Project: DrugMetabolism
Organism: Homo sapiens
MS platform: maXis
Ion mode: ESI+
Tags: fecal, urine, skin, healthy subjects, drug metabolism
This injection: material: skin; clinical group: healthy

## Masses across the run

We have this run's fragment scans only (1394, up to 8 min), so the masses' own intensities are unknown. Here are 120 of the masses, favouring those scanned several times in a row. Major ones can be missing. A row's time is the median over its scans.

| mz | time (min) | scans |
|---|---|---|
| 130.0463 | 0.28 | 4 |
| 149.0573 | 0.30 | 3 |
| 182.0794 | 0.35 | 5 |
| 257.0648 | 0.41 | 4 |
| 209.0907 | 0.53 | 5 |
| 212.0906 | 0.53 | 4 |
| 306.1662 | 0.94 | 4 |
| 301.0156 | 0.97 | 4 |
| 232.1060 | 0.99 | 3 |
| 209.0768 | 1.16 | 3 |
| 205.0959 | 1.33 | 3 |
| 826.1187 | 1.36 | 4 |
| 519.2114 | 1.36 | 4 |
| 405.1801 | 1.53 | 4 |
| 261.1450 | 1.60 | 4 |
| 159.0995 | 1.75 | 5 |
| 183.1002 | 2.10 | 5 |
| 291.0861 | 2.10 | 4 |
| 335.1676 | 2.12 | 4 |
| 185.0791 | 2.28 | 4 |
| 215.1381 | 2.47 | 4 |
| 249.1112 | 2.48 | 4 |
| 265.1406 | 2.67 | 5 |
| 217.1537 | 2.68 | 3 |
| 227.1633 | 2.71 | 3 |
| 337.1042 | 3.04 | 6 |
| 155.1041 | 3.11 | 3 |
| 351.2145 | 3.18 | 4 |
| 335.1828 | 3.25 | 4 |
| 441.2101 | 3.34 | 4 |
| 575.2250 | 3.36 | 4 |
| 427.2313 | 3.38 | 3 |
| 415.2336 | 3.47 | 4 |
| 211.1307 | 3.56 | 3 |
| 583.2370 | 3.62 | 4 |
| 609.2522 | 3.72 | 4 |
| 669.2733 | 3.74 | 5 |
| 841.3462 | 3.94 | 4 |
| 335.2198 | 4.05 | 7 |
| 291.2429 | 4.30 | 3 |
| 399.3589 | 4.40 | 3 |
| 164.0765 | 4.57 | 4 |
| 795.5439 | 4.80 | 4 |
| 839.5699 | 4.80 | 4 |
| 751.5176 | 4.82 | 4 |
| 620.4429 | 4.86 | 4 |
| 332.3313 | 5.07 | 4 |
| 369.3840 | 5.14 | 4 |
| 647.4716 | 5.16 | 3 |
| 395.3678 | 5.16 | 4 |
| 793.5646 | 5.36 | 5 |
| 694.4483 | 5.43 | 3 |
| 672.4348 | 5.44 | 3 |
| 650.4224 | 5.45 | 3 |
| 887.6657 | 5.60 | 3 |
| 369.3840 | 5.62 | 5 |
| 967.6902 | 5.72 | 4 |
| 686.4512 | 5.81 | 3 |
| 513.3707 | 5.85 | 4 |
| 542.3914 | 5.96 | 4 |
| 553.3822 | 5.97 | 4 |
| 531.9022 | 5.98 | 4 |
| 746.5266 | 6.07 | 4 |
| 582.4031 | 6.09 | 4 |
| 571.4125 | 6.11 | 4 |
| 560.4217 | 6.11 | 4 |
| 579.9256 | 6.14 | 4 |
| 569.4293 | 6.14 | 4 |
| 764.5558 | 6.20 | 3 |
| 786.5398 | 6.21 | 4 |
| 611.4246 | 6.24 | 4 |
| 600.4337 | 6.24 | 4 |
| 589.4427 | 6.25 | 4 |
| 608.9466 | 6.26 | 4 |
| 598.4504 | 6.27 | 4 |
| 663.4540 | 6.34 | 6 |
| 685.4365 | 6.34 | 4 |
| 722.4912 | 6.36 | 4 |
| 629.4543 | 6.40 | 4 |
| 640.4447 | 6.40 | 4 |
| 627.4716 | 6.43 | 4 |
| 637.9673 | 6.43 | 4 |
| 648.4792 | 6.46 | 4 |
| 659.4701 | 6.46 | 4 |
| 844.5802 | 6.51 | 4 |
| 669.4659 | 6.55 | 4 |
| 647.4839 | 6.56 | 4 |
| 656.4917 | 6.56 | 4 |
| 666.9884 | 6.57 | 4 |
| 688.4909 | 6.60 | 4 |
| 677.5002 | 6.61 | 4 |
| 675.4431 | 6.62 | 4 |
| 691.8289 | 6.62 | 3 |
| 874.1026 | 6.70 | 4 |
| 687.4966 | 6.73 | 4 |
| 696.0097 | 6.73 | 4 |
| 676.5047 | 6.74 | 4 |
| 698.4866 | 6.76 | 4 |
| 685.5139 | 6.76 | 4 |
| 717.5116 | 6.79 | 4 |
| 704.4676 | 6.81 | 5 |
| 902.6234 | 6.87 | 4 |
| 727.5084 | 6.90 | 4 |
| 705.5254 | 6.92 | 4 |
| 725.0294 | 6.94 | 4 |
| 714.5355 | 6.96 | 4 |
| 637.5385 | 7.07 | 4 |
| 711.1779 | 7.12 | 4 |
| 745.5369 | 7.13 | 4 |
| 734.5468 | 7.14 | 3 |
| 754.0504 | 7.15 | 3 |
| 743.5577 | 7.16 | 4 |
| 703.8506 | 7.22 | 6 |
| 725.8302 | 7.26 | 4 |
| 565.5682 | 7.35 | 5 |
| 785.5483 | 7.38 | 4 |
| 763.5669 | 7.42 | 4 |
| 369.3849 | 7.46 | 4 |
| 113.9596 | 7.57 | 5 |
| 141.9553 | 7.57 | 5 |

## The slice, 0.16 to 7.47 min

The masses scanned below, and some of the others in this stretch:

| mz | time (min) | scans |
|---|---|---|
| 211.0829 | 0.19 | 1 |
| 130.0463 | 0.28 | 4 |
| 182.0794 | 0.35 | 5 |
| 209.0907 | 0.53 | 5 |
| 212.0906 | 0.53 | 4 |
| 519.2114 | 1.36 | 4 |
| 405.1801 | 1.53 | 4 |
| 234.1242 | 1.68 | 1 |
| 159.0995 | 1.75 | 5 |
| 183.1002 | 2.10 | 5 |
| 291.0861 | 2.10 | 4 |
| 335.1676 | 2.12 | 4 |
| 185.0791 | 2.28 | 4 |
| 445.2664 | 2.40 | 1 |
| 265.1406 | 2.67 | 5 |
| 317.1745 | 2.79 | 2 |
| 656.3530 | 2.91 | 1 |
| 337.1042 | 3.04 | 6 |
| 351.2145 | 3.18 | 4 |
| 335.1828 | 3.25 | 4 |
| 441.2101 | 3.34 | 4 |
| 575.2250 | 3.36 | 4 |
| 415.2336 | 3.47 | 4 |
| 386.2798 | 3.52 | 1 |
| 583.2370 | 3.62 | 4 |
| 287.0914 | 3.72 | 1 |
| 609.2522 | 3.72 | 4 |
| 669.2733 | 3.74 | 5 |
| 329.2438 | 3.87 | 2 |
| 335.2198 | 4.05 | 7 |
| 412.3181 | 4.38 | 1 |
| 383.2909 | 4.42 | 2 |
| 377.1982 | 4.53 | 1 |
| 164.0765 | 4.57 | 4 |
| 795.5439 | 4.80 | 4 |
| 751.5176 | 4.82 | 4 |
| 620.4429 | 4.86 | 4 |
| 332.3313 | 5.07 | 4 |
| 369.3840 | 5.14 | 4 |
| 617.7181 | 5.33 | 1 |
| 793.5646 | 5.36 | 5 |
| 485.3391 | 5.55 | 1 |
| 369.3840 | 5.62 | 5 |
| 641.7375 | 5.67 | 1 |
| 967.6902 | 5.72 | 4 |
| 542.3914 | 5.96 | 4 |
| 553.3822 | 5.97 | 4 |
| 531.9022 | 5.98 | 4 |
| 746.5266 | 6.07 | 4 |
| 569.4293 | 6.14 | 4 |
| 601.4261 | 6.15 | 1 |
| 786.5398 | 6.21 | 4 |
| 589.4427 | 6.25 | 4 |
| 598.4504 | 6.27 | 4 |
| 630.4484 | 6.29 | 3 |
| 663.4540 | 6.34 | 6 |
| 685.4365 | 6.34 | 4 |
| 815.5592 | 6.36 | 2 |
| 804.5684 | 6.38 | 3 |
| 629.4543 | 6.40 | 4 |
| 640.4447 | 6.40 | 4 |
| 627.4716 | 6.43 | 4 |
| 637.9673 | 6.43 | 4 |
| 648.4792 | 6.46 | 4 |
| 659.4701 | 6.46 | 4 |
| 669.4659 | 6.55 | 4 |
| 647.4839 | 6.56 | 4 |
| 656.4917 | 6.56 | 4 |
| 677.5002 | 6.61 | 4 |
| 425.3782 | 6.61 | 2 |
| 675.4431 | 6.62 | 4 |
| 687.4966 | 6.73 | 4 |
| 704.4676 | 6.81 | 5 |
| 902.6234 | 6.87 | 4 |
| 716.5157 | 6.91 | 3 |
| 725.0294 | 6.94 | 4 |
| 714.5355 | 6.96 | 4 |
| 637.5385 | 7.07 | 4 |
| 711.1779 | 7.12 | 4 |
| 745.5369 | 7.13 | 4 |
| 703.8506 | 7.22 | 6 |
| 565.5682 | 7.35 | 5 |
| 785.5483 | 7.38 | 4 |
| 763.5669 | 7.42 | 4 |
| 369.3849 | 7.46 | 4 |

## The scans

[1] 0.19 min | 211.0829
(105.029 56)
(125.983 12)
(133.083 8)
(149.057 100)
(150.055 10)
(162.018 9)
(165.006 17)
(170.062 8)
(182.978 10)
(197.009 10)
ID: Tentative formulas, best first: C8H11N4O3+ 0.33.

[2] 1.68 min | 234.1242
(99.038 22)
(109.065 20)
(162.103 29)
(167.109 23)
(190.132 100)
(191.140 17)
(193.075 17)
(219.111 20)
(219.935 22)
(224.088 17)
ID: Mass differences fit CO2 to 190.132. Tentative formulas, best first: C12H16N3O2+ 0.13.

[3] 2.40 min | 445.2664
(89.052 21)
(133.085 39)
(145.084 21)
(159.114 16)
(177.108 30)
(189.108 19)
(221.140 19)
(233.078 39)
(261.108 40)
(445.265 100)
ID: Best ion formula, uncertain: C19H41O11+. This scan alone may not settle the call. Some main peaks are unassigned, so the spectrum may be mixed.

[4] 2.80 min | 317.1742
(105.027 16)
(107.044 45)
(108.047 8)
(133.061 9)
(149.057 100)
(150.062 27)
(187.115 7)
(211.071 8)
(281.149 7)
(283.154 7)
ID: Best ion formula, uncertain: C19H25O4+. Some main peaks are unassigned, so the spectrum may be mixed.

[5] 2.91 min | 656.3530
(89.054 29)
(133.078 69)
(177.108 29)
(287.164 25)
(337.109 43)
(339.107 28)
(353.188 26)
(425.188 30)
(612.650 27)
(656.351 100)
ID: Tentative formulas, best first: C33H55NO10P+ 0.10.

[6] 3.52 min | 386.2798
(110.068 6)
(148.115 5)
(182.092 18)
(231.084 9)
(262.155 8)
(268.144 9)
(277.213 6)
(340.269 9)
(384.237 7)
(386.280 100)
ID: Not annotated.

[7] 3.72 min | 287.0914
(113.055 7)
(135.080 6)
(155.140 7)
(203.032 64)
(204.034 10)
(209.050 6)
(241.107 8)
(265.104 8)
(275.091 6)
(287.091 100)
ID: Best ion formula, uncertain: C16H15O5+. Likely class: Coumarins and derivatives.
Peaks: 135.080 C9H11O+ | 203.032 C11H7O4+ loss of C5H8O | 287.091 C16H15O5+ (precursor)
Candidates for C16H14O5 [M+H]+, with the chance of each: Oxypeucedanin, CC1(C)OC1COc1c2ccoc2cc2oc(=O)ccc12, p=0.10 | other, p=0.90

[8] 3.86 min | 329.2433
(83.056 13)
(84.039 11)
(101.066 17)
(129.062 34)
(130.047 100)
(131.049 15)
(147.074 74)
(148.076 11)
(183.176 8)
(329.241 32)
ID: Best ion formula, uncertain: C17H33N2O4+. This scan alone may not settle the call. Some main peaks are unassigned, so the spectrum may be mixed.

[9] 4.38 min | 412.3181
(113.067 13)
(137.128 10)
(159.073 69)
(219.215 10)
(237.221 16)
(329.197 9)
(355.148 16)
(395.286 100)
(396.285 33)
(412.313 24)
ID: Best ion formula, uncertain: C22H42N3O4+. Likely class: Carboxylic acids and derivatives.
Peaks: 237.221 C16H29O+ | 395.286 C22H39N2O4+ loss of NH3 | 396.285 C21H38N3O4+ loss of CH4 | 412.313 C22H42N3O4+ (precursor)

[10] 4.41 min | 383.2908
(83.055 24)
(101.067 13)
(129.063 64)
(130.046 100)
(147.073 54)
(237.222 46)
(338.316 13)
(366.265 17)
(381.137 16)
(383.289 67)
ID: Composition C21H39N2O4+; not identified further. Some main peaks are unassigned, so the spectrum may be mixed.

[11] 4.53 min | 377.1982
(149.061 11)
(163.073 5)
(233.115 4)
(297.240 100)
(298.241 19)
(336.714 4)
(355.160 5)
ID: Ion C16H34NaO6S+, likely [M+Na]+ of C16H34O6S; structure open. This scan alone may not settle the call.
Peaks: 149.061 C6H13O2S+ | 297.240 C16H34NaO3+ loss of SO3
Candidates for C16H34O6S [M+Na]+, with the chance of each: 2-(2-dodecoxyethoxy)ethyl hydrogen sulfate, CCCCCCCCCCCCOCCOCCOS(=O)(=O)O, p=0.33 | other, p=0.67

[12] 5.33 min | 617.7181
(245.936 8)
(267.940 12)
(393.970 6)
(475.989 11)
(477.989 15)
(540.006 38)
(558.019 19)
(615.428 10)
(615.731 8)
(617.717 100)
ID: Reads as inorganic or metal-containing ion.

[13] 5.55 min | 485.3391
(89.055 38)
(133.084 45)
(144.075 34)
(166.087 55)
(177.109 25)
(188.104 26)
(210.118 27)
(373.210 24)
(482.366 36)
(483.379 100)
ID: Small ions: 144.075 C5H10N3O2+.

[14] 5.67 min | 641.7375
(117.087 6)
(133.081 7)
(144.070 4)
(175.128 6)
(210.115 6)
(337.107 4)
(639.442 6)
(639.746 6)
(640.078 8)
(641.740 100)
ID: No annotation.

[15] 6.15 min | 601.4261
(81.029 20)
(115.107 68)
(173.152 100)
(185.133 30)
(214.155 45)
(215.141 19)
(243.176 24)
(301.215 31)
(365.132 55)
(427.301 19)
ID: Best ion formula, uncertain: C40H57O4+. Some main peaks are unassigned, so the spectrum may be mixed.

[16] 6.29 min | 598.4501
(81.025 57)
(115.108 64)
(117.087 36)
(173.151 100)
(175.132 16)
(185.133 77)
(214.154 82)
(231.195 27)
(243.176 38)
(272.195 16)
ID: Ion C30H64NO10+, likely [M+NH4]+ of C30H60O10; structure open.
Peaks: 173.151 C10H21O2+ | 175.132 C9H19O3+ | 185.133 C14H17+ | 231.195 C13H27O3+ | 243.176 C17H23O+

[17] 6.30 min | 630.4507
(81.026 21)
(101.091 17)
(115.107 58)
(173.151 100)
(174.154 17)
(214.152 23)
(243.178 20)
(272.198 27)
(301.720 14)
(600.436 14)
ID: Mass differences fit CH2O to 600.436.

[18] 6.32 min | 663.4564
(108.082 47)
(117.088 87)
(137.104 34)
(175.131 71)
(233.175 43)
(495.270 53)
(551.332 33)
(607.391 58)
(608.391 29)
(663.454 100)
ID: Composition C42H64O4P+; not identified further. This scan alone may not settle the call.

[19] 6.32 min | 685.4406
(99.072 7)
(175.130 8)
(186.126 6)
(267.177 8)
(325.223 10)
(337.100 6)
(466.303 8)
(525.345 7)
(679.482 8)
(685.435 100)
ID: Best ion formula, uncertain: C42H63NaO4P+. This ion alone may not settle the call.

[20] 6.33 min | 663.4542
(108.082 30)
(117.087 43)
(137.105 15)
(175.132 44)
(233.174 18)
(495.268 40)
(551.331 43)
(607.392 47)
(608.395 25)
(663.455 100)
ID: Composition C42H64O4P+; not identified further. This scan alone may not settle the call.

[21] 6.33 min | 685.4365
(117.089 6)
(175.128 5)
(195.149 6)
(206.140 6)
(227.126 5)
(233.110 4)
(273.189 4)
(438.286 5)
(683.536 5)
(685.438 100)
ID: Composition C42H63NaO4P+; not identified further. This ion alone may not settle the call.

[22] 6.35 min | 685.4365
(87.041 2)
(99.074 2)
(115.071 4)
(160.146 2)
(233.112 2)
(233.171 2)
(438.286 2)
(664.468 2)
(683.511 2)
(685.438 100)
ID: Composition C42H63NaO4P+; not identified further. This ion alone may not settle the call.

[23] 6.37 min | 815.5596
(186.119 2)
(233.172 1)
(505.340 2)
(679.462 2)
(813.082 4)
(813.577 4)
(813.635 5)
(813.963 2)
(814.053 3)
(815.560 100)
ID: Best ion formula, uncertain: C46H81NaO8P+. This ion alone may not settle the call.

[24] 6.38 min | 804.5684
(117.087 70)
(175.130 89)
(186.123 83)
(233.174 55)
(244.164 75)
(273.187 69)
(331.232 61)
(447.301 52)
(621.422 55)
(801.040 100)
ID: Best ion formula, uncertain: C45H79N3O7P+. This ion alone may not settle the call.
Peaks: 186.123 C8H16N3O2+ | 233.174 C12H25O4+ | 244.164 C11H22N3O3+ | 273.187 C18H25O2+ | 621.422 C36H62O6P+

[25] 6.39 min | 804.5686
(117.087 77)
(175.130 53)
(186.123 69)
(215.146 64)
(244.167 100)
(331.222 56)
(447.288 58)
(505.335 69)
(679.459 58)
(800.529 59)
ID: Unknown.

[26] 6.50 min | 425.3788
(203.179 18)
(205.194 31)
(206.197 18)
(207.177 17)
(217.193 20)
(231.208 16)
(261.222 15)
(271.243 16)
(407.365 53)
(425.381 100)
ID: Mass differences fit H2O to 407.365. Tentative formulas, best first: C30H49O+ 0.90. If C30H49O+: assigned ions: 407.365 C30H47+, 271.243 C20H31+, 261.222 C18H29O+, 231.208 C17H27+, 217.193 C16H25+, 205.194 C15H25+, 203.179 C15H23+.

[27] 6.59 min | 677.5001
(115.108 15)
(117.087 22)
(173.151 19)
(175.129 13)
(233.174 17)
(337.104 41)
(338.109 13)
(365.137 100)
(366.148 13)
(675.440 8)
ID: Best ion formula, uncertain: C37H70N2NaO7+. This scan alone may not settle the call.

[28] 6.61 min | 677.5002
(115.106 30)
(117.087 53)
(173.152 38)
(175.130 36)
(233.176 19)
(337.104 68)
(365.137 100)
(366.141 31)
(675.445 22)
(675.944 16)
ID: Best ion formula, uncertain: C37H70N2NaO7+. This scan alone may not settle the call.

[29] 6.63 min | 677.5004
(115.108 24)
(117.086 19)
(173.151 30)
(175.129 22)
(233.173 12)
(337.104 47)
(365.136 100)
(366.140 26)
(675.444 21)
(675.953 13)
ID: Best ion formula, uncertain: C37H70N2NaO7+. This scan alone may not settle the call.

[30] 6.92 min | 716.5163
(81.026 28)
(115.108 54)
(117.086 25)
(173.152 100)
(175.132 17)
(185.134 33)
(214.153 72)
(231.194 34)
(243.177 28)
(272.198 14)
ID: Best ion formula, uncertain: C35H74NO13+. This spectrum alone may not be enough to confirm it.
Peaks: 173.152 C10H21O2+ | 175.132 C9H19O3+ | 231.194 C13H27O3+ | 272.198 C18H26NO+
Candidates for C35H70O13 [M+NH4]+, with the chance of each: CCCCCCCCCCCCCOCCOCCOCCOCCOCCOCCOCCOCCOCCOCCOCC(=O)O, p=0.31 | other, p=0.69

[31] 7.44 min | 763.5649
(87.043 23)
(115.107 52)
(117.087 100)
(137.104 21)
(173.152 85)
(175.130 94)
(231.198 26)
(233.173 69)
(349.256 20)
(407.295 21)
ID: Small ions: 87.043 C4H7O2+.

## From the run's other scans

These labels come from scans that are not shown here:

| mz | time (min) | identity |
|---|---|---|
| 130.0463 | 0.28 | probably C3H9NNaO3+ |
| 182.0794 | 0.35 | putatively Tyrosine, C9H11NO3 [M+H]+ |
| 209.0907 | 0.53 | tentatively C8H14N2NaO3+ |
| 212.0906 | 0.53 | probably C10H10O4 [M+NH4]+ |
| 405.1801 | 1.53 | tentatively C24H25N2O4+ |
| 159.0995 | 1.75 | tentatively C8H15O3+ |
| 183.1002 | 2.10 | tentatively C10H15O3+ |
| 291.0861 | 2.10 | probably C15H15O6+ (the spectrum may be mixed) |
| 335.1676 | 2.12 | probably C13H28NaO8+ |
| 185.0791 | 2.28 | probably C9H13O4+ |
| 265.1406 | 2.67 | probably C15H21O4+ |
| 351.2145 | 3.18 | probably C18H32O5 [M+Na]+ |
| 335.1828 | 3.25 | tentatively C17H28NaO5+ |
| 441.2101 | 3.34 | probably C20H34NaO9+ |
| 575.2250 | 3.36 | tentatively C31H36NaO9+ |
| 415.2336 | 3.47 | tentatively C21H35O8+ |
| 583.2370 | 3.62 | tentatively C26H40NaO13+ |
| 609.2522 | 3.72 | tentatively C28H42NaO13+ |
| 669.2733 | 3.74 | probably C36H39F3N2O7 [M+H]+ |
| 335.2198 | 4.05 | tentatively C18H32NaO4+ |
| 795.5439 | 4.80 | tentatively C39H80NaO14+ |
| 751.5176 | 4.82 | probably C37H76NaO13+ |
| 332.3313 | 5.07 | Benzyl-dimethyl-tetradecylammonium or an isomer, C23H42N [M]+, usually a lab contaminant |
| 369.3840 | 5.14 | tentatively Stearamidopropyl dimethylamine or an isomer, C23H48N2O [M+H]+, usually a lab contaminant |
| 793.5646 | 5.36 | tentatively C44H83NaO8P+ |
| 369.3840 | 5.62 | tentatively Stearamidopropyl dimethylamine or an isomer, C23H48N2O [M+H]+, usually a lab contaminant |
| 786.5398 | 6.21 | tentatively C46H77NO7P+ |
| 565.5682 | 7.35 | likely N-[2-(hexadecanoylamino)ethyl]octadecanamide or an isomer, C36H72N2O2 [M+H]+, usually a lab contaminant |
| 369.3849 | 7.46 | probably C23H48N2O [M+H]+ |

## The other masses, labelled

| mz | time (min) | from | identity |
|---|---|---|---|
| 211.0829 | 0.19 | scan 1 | unlabelled |
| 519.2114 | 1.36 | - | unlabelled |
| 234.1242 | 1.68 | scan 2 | unlabelled |
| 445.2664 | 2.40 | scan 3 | tentatively C19H41O11+ (the spectrum may be mixed), in a PEG-type series, so probably a contaminant |
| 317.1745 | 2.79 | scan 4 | tentatively C19H25O4+ (the spectrum may be mixed) |
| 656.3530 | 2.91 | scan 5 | unlabelled |
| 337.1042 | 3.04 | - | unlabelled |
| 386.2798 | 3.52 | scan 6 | unlabelled |
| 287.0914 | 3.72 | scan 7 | tentatively C16H15O5+ |
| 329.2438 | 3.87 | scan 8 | tentatively C17H33N2O4+ (the spectrum may be mixed) |
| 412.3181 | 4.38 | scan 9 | tentatively C22H42N3O4+ |
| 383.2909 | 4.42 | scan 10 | probably C21H39N2O4+ (the spectrum may be mixed) |
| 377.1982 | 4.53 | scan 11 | probably C16H34O6S [M+Na]+ |
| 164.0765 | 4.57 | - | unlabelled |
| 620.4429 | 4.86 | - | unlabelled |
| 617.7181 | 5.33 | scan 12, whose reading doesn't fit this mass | unlabelled |
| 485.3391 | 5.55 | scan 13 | unlabelled |
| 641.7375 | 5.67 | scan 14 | unlabelled |
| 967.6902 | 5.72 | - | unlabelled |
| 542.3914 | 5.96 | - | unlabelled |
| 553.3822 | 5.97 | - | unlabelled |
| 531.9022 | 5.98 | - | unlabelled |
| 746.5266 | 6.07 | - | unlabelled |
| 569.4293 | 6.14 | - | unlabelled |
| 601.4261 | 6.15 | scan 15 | tentatively C40H57O4+ (the spectrum may be mixed) |
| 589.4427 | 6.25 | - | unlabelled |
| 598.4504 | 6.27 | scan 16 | probably C30H60O10 [M+NH4]+ |
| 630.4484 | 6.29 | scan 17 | unlabelled |
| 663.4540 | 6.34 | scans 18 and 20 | probably C42H64O4P+ |
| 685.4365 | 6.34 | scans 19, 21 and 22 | tentatively C42H63NaO4P+ |
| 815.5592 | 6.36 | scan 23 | tentatively C46H81NaO8P+ |
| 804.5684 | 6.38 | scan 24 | tentatively C45H79N3O7P+ |
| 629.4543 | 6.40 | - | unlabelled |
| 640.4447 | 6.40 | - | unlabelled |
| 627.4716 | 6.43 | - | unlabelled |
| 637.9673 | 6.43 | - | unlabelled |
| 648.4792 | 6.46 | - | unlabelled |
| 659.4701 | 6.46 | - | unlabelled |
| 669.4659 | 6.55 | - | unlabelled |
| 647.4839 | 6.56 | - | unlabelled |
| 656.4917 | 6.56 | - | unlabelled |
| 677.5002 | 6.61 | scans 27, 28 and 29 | tentatively C37H70N2NaO7+ |
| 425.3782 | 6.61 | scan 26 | unlabelled |
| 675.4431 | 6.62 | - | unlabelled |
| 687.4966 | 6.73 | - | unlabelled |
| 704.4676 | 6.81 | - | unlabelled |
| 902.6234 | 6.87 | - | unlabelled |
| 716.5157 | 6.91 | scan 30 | tentatively C35H74NO13+ |
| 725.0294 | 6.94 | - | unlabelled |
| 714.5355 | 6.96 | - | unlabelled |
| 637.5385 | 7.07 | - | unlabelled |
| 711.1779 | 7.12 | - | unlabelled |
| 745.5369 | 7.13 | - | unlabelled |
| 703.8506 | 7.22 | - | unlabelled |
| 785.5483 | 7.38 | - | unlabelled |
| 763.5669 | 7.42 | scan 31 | unlabelled |